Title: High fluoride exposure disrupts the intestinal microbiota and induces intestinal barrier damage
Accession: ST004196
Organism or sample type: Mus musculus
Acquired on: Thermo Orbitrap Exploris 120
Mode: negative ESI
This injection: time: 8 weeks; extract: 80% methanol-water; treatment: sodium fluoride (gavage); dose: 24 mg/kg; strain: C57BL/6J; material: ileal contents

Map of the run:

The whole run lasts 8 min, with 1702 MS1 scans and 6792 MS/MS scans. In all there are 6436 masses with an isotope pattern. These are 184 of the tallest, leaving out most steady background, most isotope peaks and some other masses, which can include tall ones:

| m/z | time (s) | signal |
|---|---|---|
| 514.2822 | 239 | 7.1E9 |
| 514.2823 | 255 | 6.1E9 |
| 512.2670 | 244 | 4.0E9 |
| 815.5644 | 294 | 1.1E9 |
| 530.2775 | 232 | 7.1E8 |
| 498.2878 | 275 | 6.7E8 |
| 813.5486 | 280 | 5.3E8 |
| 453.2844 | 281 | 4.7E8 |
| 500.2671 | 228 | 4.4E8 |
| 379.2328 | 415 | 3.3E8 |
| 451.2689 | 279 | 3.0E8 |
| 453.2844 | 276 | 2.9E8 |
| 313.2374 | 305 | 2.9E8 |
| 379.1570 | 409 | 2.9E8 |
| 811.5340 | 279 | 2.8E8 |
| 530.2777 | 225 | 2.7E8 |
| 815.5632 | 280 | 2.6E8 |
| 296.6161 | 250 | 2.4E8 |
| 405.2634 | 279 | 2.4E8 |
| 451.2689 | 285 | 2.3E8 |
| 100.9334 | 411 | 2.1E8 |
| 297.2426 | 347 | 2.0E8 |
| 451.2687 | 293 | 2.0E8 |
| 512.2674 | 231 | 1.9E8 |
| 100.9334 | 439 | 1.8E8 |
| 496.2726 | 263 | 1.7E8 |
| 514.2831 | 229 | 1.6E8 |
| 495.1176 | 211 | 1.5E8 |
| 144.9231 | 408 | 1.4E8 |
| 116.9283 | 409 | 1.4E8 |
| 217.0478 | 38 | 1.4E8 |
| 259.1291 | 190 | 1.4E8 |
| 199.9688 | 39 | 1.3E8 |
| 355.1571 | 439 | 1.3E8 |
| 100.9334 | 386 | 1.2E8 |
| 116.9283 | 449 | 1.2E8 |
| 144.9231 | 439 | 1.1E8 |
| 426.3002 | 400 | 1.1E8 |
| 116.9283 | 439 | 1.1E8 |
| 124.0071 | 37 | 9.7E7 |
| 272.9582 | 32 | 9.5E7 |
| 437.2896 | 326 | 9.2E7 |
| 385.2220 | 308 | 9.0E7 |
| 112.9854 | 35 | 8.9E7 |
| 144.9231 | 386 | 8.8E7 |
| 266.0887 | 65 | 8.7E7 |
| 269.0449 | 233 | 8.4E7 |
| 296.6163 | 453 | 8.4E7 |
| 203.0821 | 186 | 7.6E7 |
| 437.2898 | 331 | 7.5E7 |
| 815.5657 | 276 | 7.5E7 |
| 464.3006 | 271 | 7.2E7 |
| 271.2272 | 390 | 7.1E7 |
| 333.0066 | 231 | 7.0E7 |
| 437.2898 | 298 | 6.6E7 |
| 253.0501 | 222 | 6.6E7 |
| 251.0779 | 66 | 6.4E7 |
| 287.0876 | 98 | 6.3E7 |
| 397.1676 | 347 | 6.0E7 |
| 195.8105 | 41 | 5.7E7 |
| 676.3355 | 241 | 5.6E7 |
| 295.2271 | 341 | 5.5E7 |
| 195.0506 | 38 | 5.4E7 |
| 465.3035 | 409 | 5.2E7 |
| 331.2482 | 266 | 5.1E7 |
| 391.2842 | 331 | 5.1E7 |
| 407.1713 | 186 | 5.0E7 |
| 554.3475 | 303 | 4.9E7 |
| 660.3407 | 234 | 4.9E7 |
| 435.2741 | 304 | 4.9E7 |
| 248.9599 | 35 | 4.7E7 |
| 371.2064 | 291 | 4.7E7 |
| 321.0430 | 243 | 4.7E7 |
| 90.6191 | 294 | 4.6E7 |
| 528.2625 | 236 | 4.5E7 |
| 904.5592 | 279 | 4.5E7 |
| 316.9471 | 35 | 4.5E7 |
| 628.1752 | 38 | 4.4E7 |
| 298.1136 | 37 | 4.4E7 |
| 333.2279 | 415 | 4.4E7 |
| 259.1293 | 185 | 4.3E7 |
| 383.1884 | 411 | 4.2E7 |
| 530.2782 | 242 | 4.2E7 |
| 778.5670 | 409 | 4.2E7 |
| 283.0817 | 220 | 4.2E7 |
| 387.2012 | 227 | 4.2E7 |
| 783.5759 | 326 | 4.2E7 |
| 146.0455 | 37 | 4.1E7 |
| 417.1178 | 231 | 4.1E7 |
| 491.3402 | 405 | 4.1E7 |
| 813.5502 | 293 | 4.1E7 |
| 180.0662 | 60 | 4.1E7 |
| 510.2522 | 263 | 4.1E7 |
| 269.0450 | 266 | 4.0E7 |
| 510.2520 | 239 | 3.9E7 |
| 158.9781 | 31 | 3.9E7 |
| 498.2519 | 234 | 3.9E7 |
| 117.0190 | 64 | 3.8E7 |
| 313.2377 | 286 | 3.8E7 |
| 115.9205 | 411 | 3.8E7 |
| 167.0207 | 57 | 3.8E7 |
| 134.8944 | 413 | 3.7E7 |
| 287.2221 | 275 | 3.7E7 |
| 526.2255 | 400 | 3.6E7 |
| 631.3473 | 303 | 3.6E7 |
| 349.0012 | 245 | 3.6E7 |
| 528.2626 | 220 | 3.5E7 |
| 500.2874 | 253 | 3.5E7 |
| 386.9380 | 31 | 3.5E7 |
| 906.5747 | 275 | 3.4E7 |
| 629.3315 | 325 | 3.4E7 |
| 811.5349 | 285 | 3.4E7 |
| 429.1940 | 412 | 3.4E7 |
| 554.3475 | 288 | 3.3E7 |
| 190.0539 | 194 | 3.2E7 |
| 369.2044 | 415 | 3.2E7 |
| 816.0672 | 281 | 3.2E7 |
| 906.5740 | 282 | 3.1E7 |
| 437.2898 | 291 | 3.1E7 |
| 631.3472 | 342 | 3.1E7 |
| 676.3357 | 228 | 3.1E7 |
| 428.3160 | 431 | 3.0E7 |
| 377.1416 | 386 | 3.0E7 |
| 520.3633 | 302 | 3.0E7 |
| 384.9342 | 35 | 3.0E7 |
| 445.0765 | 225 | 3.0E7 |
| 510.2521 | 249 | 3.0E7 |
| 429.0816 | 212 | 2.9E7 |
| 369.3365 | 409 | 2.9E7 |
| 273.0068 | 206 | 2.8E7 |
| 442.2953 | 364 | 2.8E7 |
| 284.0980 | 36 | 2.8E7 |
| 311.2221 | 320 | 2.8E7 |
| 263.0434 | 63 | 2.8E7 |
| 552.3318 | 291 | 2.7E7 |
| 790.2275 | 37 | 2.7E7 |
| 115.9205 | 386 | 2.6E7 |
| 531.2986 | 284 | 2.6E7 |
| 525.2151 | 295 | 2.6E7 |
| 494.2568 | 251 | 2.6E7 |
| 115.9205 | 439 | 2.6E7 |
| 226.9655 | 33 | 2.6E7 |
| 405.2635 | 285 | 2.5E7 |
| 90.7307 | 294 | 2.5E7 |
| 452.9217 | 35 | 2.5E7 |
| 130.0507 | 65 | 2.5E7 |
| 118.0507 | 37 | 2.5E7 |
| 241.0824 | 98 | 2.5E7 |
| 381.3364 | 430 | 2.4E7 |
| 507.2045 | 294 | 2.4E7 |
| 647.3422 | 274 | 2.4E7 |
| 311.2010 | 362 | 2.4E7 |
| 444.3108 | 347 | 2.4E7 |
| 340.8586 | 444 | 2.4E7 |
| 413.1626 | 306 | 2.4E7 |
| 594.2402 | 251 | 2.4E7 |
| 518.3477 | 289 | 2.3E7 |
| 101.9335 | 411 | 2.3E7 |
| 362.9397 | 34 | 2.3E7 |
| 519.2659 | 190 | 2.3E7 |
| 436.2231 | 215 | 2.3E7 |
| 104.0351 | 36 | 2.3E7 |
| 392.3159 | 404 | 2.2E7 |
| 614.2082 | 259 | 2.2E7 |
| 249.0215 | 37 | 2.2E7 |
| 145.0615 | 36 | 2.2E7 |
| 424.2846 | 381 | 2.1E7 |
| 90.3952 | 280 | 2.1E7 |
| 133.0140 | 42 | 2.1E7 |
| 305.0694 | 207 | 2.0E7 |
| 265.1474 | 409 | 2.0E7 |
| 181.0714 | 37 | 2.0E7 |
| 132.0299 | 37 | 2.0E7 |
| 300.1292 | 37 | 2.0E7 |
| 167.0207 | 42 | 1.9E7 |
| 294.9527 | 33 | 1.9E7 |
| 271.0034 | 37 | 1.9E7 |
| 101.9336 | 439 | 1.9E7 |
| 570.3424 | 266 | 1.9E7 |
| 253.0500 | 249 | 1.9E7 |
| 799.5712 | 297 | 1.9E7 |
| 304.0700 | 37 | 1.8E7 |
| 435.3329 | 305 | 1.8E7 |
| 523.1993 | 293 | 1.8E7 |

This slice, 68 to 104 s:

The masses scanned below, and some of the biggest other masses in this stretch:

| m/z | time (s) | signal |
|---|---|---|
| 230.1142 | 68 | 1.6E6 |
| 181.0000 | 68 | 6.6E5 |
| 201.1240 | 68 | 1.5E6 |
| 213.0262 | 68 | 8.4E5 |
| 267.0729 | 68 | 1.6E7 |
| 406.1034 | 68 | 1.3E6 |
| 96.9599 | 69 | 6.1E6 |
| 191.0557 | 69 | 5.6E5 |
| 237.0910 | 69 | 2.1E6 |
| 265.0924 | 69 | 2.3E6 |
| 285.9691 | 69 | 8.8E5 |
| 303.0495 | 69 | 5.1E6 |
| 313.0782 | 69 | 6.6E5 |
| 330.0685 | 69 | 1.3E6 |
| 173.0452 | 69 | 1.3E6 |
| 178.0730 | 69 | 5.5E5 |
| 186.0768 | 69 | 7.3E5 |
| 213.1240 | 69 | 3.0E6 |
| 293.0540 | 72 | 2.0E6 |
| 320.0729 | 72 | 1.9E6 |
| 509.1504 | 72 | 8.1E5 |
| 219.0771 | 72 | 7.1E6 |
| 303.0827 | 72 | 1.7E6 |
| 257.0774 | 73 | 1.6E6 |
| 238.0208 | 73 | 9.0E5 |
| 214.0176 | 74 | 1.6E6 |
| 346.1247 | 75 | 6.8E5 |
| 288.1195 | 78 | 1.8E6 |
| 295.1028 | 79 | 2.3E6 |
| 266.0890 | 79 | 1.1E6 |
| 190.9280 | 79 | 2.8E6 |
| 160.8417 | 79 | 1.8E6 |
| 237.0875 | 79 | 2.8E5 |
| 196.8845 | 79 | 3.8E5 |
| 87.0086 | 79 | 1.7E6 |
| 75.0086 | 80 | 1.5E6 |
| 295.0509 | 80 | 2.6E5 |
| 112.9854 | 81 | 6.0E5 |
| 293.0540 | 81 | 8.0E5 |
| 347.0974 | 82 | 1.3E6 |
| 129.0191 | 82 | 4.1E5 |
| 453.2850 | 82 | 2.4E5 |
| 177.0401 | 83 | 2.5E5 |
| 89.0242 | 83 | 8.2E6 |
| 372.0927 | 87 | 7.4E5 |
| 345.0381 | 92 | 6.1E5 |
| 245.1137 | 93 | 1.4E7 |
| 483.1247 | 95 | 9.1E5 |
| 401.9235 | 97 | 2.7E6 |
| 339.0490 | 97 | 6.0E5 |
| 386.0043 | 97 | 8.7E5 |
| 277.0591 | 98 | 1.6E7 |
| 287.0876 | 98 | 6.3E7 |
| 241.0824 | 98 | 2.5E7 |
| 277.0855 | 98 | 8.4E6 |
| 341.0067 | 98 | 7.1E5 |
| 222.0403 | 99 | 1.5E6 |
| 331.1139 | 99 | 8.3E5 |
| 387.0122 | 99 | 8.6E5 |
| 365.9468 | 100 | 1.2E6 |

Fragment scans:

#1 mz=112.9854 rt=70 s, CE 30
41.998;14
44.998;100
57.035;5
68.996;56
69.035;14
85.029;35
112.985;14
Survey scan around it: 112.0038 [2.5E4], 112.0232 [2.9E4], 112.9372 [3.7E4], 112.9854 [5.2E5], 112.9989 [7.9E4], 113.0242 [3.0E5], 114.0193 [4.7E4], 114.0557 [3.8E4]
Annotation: C2F3O2-; most likely C2HF3O2 as [M-H]-. No structure assigned. Much of the strong signal is not assigned to this ion.

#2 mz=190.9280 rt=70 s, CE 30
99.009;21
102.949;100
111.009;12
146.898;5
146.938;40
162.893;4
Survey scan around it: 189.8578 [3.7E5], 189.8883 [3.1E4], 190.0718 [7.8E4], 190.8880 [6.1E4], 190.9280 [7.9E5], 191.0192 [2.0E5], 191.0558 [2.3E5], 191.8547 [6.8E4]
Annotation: Reads as inorganic or metal-containing ion.

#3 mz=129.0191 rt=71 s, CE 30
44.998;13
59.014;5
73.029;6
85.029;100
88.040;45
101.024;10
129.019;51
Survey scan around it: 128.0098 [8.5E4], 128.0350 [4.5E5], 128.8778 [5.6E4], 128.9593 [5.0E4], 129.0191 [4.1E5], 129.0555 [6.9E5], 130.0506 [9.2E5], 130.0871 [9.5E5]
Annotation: C5H5O4-; most likely C5H6O4 as [M-H]-. No structure assigned.
Assigned peaks:
  44.998: CHO2- (C4H4O2 lost)
  59.014: C2H3O2- (C3H2O2 lost)
  73.029: C3H5O2- (C2O2 lost)
  85.029: C4H5O2- (CO2 lost)
  101.024: C4H5O3- (CO lost)
  129.019: C5H5O4- (precursor)
Ranked candidates for C5H6O4 [M-H]-:
  0.32 Citraconic acid, CC(=CC(=O)O)C(=O)O
  0.07 2-methyl-3,4-dioxobutanoic acid, CC(C(=O)O)C(=O)C=O
  0.04 O=C1CCC(C(=O)O)O1
  0.04 2,5-dioxopentanoic acid, O=CCCC(=O)C(=O)O
  0.53 something else

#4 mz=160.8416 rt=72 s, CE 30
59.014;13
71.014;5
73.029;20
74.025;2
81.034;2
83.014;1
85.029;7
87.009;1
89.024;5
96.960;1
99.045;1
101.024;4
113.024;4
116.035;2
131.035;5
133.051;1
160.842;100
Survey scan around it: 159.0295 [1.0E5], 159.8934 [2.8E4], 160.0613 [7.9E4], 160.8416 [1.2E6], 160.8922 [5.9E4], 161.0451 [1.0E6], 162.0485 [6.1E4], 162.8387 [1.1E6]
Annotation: Unassigned.

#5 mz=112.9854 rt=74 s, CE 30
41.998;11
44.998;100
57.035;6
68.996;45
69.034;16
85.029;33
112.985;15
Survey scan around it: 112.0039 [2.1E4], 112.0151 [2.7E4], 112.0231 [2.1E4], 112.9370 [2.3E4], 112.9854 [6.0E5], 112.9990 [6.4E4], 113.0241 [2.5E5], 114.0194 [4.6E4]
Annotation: C2F3O2-; most likely C2HF3O2 as [M-H]-. No structure assigned. Much of the strong signal is not assigned to this ion.

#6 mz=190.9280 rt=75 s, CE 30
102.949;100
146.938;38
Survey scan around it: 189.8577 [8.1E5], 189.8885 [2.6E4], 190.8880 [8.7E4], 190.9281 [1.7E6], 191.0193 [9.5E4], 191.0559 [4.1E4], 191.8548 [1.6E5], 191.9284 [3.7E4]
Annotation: Reads as inorganic or metal-containing ion.

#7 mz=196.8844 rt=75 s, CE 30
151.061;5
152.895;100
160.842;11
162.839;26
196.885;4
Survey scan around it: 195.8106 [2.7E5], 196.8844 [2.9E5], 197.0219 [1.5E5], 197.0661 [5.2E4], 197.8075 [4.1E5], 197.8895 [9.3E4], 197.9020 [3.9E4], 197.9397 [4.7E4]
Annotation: Reads as inorganic or metal-containing ion.

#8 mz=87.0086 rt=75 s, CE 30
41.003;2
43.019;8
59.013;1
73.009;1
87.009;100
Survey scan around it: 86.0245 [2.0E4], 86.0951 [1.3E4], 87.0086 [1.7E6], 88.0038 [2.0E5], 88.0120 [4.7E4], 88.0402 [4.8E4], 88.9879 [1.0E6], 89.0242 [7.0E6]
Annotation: Composition C3H3O3-; not identified further.
Assigned peaks:
  41.003: C2HO- (CH2O2 lost)
  43.019: C2H3O- (CO2 lost)
  59.013: C2H3O2- (CO lost)
  87.009: C3H3O3- (precursor)

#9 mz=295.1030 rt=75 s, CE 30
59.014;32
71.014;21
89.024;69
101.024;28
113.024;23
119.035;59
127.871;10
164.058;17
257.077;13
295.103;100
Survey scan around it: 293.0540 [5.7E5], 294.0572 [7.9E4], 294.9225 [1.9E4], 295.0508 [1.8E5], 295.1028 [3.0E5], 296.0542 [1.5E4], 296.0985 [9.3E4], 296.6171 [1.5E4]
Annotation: Composition C11H19O9-; not identified further.
Assigned peaks:
  59.014: C2H3O2-
  71.014: C3H3O2-
  89.024: C3H5O3-
  101.024: C4H5O3-
  113.024: C5H5O3-
  119.035: C4H7O4-
  295.103: C11H19O9- (precursor)

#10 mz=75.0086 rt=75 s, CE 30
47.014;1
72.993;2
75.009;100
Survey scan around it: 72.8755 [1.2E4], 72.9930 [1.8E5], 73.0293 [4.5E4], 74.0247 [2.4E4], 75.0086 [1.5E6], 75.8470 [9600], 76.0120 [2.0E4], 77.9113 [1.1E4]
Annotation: Composition C2H3O3-; not identified further. A better scan would help confirm this.

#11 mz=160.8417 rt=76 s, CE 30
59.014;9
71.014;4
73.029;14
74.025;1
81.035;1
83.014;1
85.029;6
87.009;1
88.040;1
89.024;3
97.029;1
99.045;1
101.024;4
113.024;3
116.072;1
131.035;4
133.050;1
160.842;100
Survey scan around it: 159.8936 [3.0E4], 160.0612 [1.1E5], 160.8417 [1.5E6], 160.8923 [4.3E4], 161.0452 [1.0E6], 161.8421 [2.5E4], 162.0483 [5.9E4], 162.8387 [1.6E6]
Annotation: Unassigned.

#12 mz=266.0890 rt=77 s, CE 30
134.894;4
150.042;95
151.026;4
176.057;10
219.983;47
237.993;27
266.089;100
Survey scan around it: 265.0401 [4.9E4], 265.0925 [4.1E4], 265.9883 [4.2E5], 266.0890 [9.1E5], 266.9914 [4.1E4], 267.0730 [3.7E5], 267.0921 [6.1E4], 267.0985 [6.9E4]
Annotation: Composition C10H12N5O4-; not identified further. Class: Purine nucleosides.
Assigned peaks:
  150.042: C5H4N5O-
  151.026: C5H3N4O2-
  176.057: C7H6N5O- (C3H6O3 lost)
  266.089: C10H12N5O4- (precursor)

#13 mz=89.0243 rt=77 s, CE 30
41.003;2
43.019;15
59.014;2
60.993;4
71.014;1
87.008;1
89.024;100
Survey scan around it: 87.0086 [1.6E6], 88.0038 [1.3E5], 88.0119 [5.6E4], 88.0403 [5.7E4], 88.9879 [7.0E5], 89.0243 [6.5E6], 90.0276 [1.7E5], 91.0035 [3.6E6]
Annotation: Composition C3H5O3-; not identified further. Possibly formed in the source.
Assigned peaks:
  41.003: C2HO- (CH4O2 lost)
  43.019: C2H3O- (CH2O2 lost)
  59.014: C2H3O2- (CH2O lost)
  60.993: CHO3- (C2H4 lost)
  71.014: C3H3O2- (H2O lost)
  89.024: C3H5O3- (precursor)

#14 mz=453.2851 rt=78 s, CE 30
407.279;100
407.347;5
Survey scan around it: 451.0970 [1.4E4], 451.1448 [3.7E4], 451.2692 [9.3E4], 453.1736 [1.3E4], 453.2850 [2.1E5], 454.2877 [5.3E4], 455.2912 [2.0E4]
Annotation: Composition C25H41O7-; not identified further.
Assigned peaks:
  407.279: C24H39O5- (CH2O2 lost)

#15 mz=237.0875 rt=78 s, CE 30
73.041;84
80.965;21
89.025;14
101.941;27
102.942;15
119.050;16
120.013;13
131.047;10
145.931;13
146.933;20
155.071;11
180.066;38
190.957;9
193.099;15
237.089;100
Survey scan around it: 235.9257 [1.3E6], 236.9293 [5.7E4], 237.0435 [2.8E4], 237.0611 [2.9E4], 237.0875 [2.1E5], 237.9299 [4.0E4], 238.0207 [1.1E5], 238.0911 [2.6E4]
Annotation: Likely Gly-Tyr, NCC(=O)NC(Cc1ccc(O)cc1)C(=O)O or a close isomer (C11H14N2O4, [M-H]-). Class: Carboxylic acids and derivatives.
Assigned peaks:
  73.041: C2H5N2O-
  89.025: C3H5O3-
  119.050: C8H7O-
  131.047: C4H7N2O3-
  155.071: C8H11O3- (C3H2N2O lost)
  180.066: C9H10NO3- (C2H3NO lost)
  193.099: C10H13N2O2- (CO2 lost)
  237.089: C11H13N2O4- (precursor)

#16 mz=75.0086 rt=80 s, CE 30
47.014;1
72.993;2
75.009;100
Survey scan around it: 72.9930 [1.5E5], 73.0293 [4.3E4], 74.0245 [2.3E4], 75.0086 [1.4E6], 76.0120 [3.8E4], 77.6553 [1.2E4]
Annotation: Composition C2H3O3-; not identified further. A better scan would help confirm this.

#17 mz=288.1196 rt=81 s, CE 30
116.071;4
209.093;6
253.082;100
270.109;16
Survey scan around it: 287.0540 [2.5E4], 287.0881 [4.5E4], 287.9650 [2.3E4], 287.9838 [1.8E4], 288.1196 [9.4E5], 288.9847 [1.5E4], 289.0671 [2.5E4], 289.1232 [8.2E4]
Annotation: Tentatively Asp-Gly-Val, CC(C)C(NC(=O)CNC(=O)C(N)CC(=O)O)C(=O)O or a related isomer (C11H19N3O6, [M-H]-). Class: Polypeptides.
Assigned peaks:
  116.071: C5H10NO2-
  209.093: C10H13N2O3- (CH5NO3 lost)
  253.082: C11H13N2O5- (H2O + NH3 lost)
  270.109: C11H16N3O5- (H2O lost)

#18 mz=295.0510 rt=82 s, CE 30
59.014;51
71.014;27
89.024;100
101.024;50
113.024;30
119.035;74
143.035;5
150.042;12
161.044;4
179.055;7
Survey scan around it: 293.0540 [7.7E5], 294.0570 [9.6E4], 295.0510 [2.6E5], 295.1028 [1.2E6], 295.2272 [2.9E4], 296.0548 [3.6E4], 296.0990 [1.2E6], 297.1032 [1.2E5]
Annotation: Tentatively 5-Methyluridine, Cc1cn(C2OC(CO)C(O)C2O)c(=O)[nH]c1=O (C10H14N2O6, [M+Cl]-). Class: Pyrimidine nucleosides. What was isolated is the M+2 isotope of that ion. The spectrum may be mixed.

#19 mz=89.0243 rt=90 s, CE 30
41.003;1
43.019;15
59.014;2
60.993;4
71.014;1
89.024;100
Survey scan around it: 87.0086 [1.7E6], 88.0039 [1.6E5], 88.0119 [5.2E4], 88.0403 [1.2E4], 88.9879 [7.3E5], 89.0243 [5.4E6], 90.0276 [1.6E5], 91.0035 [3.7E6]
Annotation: Composition C3H5O3-; not identified further. Possibly formed in the source.
Assigned peaks:
  41.003: C2HO- (CH4O2 lost)
  43.019: C2H3O- (CH2O2 lost)
  59.014: C2H3O2- (CH2O lost)
  60.993: CHO3- (C2H4 lost)
  71.014: C3H3O2- (H2O lost)
  89.024: C3H5O3- (precursor)

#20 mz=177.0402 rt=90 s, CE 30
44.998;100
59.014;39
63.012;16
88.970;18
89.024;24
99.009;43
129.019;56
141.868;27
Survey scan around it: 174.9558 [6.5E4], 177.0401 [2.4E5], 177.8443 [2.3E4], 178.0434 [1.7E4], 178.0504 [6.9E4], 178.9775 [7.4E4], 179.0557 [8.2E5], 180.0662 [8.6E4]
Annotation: Composition C6H9O6-; not identified further.
Assigned peaks:
  44.998: CHO2-
  59.014: C2H3O2-
  89.024: C3H5O3- (C3H4O3 lost)
  99.009: C4H3O3- (C2H6O3 lost)
  129.019: C5H5O4- (CH4O2 lost)

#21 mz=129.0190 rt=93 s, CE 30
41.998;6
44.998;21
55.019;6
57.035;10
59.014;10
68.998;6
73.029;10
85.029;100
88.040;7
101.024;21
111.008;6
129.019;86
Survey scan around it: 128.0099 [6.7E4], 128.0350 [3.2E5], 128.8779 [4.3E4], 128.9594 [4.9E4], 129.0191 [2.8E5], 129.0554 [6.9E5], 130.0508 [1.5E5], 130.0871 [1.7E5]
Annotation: Composition C5H5O4-; not identified further. Possibly formed in the source.
Assigned peaks:
  44.998: CHO2- (C4H4O2 lost)
  55.019: C3H3O- (C2H2O3 lost)
  57.035: C3H5O- (C2O3 lost)
  59.014: C2H3O2- (C3H2O2 lost)
  68.998: C3HO2- (C2H4O2 lost)
  73.029: C3H5O2- (C2O2 lost)
  85.029: C4H5O2- (CO2 lost)
  101.024: C4H5O3- (CO lost)
  111.008: C5H3O3- (H2O lost)
  129.019: C5H5O4- (precursor)

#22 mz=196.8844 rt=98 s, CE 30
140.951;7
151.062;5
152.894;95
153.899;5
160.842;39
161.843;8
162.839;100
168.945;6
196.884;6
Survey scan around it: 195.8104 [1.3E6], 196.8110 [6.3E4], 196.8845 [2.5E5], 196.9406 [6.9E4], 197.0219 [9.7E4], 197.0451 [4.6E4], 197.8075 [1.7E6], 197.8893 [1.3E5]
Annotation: Reads as inorganic or metal-containing ion. The spectrum may be mixed.

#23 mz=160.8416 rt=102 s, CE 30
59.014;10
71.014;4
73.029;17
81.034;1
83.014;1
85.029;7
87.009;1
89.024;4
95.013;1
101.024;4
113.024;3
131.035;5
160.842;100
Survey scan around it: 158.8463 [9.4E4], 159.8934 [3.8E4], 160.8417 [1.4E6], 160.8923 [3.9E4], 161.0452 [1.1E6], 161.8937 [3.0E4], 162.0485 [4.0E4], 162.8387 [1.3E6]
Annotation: Unknown.

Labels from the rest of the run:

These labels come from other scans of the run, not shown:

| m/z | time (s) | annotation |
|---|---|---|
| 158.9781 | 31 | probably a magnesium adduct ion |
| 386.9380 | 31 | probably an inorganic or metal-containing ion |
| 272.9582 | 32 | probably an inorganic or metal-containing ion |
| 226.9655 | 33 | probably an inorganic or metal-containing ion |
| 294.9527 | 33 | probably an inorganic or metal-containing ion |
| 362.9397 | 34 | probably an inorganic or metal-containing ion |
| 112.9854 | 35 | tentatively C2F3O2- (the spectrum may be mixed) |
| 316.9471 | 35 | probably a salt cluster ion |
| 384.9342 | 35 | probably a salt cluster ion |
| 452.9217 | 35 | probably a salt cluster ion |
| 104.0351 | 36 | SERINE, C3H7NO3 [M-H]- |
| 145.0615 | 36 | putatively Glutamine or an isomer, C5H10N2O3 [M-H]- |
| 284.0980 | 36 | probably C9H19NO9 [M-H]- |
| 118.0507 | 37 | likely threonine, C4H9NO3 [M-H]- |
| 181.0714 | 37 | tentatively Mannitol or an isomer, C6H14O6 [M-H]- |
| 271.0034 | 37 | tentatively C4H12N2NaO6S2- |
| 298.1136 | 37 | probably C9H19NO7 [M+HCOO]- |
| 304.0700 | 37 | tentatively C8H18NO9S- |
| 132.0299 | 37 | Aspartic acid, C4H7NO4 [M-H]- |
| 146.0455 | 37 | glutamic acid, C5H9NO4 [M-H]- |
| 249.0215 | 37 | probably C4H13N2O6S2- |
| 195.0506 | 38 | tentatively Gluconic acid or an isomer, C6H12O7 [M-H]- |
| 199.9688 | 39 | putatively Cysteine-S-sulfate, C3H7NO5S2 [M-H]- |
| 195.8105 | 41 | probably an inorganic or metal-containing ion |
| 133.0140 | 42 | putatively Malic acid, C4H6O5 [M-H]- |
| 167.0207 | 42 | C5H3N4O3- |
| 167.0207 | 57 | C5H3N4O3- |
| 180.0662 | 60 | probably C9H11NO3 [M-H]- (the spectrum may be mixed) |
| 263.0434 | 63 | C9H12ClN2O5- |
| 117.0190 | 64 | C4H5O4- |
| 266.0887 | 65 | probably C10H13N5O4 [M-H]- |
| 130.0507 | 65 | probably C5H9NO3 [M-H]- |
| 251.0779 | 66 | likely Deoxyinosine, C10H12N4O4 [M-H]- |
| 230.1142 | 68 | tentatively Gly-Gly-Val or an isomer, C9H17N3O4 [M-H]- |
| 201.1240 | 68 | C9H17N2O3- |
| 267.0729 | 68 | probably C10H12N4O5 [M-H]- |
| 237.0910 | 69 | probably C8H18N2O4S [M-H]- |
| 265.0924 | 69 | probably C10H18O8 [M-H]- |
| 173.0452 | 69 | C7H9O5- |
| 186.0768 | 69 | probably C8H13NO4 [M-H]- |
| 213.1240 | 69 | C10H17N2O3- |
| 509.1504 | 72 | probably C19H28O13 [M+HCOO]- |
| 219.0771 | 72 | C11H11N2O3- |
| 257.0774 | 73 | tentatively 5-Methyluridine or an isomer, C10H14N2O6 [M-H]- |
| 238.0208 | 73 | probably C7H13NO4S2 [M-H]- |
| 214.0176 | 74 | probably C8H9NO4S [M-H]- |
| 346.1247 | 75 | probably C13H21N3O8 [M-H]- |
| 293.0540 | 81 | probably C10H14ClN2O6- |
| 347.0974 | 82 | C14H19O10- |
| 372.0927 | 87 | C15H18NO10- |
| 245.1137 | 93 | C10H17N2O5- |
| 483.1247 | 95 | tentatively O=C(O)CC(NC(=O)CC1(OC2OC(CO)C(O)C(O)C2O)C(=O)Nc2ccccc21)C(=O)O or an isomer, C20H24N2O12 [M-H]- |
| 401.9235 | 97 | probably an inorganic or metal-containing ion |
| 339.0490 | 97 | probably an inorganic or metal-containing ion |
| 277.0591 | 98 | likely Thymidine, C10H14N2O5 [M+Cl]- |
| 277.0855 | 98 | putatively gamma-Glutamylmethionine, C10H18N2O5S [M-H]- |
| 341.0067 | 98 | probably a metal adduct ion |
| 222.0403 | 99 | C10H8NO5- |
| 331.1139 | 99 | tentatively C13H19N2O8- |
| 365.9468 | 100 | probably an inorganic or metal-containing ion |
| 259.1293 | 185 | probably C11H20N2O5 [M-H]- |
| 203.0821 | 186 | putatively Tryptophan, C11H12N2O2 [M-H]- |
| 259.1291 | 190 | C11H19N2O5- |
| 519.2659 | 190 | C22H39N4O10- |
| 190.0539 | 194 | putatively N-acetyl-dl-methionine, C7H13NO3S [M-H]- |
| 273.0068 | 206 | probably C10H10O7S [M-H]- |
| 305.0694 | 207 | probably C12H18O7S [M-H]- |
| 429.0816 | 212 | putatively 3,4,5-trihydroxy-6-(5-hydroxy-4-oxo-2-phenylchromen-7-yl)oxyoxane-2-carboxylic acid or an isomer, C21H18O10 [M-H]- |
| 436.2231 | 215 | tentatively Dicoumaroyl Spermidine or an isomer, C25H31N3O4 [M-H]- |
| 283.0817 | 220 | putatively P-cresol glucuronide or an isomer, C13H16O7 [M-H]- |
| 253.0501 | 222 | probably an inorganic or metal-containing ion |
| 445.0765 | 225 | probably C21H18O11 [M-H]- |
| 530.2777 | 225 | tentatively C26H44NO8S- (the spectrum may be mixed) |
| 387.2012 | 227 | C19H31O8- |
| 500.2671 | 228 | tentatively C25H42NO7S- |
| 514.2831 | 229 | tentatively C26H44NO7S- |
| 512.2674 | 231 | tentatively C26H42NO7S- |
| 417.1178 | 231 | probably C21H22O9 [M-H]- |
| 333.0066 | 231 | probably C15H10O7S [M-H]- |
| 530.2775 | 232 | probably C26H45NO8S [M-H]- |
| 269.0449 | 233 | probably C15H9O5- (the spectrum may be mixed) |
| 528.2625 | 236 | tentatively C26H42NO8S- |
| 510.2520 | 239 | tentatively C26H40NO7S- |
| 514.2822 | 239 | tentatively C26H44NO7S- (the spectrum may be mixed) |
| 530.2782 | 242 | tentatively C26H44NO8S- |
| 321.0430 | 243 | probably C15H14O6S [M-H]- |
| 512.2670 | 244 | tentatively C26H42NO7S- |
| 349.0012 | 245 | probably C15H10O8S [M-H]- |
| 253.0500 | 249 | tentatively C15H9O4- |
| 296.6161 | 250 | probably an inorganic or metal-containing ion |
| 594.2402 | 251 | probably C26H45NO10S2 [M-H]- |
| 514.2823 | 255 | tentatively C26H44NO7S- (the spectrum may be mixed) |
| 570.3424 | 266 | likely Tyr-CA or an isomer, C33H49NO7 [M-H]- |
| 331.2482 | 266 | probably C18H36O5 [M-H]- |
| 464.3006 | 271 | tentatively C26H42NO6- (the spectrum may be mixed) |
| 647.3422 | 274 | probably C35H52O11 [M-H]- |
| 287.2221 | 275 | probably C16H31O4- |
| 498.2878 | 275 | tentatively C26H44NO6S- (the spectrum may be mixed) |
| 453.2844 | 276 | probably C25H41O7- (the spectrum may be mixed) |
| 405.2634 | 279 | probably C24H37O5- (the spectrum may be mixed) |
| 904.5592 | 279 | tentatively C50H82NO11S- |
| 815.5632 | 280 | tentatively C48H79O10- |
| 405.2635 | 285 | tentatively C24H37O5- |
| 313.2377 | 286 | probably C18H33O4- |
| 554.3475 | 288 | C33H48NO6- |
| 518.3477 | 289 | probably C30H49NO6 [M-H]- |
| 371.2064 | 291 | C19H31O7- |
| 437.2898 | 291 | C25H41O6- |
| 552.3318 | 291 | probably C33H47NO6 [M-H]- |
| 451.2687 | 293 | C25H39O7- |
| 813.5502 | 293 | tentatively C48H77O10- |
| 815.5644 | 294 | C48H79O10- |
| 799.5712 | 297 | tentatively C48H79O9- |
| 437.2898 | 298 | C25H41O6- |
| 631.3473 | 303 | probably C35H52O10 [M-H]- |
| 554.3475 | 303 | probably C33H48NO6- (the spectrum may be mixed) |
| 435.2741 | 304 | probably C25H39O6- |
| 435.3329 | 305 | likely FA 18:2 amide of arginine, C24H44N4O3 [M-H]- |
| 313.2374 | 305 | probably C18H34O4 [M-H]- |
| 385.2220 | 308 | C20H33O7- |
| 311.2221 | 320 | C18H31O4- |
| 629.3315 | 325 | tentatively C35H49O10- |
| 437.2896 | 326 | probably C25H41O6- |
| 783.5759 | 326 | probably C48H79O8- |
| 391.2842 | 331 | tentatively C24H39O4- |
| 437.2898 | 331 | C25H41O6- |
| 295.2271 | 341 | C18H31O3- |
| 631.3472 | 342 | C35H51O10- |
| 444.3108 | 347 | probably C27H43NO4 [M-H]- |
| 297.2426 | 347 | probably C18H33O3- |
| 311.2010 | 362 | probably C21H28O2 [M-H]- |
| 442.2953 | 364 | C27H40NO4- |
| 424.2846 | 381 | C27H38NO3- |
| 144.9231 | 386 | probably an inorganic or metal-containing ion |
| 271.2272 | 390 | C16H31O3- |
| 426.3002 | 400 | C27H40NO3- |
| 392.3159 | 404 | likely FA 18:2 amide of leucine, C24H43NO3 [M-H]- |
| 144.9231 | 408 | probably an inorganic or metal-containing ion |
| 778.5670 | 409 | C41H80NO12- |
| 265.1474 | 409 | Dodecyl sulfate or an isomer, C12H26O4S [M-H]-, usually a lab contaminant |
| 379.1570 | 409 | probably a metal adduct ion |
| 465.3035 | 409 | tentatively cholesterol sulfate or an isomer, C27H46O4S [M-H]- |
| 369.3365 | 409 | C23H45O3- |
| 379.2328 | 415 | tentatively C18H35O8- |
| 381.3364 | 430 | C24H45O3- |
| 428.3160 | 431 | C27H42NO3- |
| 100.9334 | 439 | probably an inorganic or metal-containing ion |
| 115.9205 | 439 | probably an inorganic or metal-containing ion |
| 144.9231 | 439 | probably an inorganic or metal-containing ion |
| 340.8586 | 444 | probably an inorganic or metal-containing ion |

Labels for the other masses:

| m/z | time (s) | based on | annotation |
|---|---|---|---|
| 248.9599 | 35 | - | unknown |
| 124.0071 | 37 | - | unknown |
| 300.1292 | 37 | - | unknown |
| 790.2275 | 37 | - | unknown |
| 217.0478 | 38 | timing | probably [M+Cl]- of the molecule that gives 181.0714 (tentatively Mannitol or an isomer) |
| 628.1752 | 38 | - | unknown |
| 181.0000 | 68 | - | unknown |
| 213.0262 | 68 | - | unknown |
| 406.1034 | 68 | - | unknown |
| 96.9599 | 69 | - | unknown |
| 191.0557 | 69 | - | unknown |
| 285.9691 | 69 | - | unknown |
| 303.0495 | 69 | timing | probably [M+Cl]- of the molecule that gives 267.0729 (C10H12N4O5) |
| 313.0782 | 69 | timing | probably [M+HCOO]- of the molecule that gives 267.0729 (C10H12N4O5) |
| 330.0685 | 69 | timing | probably [M+NO3]- of the molecule that gives 267.0729 (C10H12N4O5) |
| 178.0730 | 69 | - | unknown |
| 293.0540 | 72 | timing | probably [M+Cl]- of the molecule that gives 257.0774 (tentatively 5-Methyluridine or an isomer) |
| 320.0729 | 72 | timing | probably [M+NO3]- of the molecule that gives 257.0774 (tentatively 5-Methyluridine or an isomer) |
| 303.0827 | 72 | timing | probably [M+HCOO]- of the molecule that gives 257.0774 (tentatively 5-Methyluridine or an isomer) |
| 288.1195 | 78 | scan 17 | tentatively Asp-Gly-Val or an isomer, C11H19N3O6 [M-H]- |
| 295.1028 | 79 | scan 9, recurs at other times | C11H19O9- (perhaps background, or a peak's tail) |
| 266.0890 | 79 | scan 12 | C10H12N5O4- |
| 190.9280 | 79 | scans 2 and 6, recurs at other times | probably an inorganic or metal-containing ion (perhaps background, or a peak's tail) |
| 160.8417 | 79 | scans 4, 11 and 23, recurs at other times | unknown (perhaps background, or a peak's tail) |
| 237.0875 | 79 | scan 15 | likely Gly-Tyr or an isomer, C11H14N2O4 [M-H]- |
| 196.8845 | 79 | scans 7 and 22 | probably an inorganic or metal-containing ion |
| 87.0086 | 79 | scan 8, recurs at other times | C3H3O3- (perhaps background, or a peak's tail) |
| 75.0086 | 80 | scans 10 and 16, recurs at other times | probably C2H3O3- (perhaps background, or a peak's tail) |
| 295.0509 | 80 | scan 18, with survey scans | probably an isotope peak of 293.0540 |
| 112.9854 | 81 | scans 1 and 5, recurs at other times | probably C2HF3O2 [M-H]- (the spectrum may be mixed) (perhaps background, or a peak's tail) |
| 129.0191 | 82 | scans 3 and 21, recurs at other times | probably C5H6O4 [M-H]- (perhaps background, or a peak's tail) |
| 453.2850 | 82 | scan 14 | C25H41O7- |
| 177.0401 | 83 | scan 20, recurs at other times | C6H9O6- (perhaps background, or a peak's tail) |
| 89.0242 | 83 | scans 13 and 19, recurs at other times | C3H5O3- (perhaps background, or a peak's tail) |
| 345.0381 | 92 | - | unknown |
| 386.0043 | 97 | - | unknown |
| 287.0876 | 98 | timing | probably [M+HCOO]- of the molecule that gives 277.0591 (likely Thymidine) |
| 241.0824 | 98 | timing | probably [M-H]- of the molecule that gives 277.0591 (likely Thymidine) |
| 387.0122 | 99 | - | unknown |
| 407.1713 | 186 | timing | probably [2M-H]- of the molecule that gives 203.0821 (putatively Tryptophan) |
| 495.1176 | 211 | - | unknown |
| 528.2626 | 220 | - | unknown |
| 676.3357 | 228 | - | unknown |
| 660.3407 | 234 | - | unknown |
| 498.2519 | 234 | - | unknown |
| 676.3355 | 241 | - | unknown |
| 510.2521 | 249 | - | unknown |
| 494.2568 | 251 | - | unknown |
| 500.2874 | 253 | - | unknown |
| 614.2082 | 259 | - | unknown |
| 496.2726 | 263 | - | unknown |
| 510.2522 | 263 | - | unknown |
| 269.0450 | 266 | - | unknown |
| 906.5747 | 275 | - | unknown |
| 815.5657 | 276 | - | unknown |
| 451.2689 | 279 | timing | probably [M+HCOO]- of the molecule that gives 405.2634 (C24H38O5) |
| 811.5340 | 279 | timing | probably [2M-H]- of the molecule that gives 405.2634 (C24H38O5) |
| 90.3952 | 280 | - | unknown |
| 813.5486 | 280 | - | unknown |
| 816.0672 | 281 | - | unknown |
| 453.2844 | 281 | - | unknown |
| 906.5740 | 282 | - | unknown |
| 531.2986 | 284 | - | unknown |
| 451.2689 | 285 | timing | probably [M+HCOO]- of the molecule that gives 405.2635 (tentatively C24H38O5) |
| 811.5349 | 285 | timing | probably [2M-H]- of the molecule that gives 405.2635 (tentatively C24H38O5) |
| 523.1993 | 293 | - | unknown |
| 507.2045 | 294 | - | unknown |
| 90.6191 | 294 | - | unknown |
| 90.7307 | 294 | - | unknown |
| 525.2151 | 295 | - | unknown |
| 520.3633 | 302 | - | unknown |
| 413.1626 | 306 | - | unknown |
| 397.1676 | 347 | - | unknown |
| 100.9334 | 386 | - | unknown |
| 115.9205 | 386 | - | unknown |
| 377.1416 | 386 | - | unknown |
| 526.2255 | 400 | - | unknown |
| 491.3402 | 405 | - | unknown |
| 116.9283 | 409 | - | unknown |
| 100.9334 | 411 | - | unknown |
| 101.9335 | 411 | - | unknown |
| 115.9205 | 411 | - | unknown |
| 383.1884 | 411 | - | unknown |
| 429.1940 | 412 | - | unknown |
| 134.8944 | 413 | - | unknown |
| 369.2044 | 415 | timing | probably [M+Cl]- of the molecule that gives 379.2328 (tentatively C17H34O6) |
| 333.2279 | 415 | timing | probably [M-H]- of the molecule that gives 379.2328 (tentatively C17H34O6) |
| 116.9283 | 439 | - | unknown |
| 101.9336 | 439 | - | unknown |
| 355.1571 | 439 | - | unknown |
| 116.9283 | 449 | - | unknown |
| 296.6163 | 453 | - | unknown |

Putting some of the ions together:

- At 37 s, 2 masses probably come from one molecule, tentatively Mannitol or an isomer (C6H14O6): 181.0714 [M-H]- and 217.0478 [M+Cl]-.
- At 68 s, 4 masses probably come from one molecule, C10H12N4O5: 267.0729 [M-H]-, 313.0782 [M+HCOO]-, 303.0495 [M+Cl]- and 330.0685 [M+NO3]-.
- At 73 s, 4 masses probably come from one molecule, tentatively 5-Methyluridine or an isomer (C10H14N2O6): 257.0774 [M-H]-, 303.0827 [M+HCOO]-, 293.0540 [M+Cl]- and 320.0729 [M+NO3]-.
- At 98 s, 3 masses probably come from one molecule, likely Thymidine (C10H14N2O5): 277.0591 [M+Cl]-, 241.0824 [M-H]- and 287.0876 [M+HCOO]-.
- At 186 s, 2 masses probably come from one molecule, putatively Tryptophan (C11H12N2O2): 203.0821 [M-H]- and 407.1713 [2M-H]-.
- At 279 s, 3 masses probably come from one molecule, C24H38O5: 405.2634 [M-H]-, 451.2689 [M+HCOO]- and 811.5340 [2M-H]-.
- At 285 s, 3 masses probably come from one molecule, C24H38O5: 405.2635 [M-H]-, 451.2689 [M+HCOO]- and 811.5349 [2M-H]-.
- At 415 s, 3 masses probably come from one molecule, C17H34O6: 379.2328 [M+HCOO]-, 333.2279 [M-H]- and 369.2044 [M+Cl]-.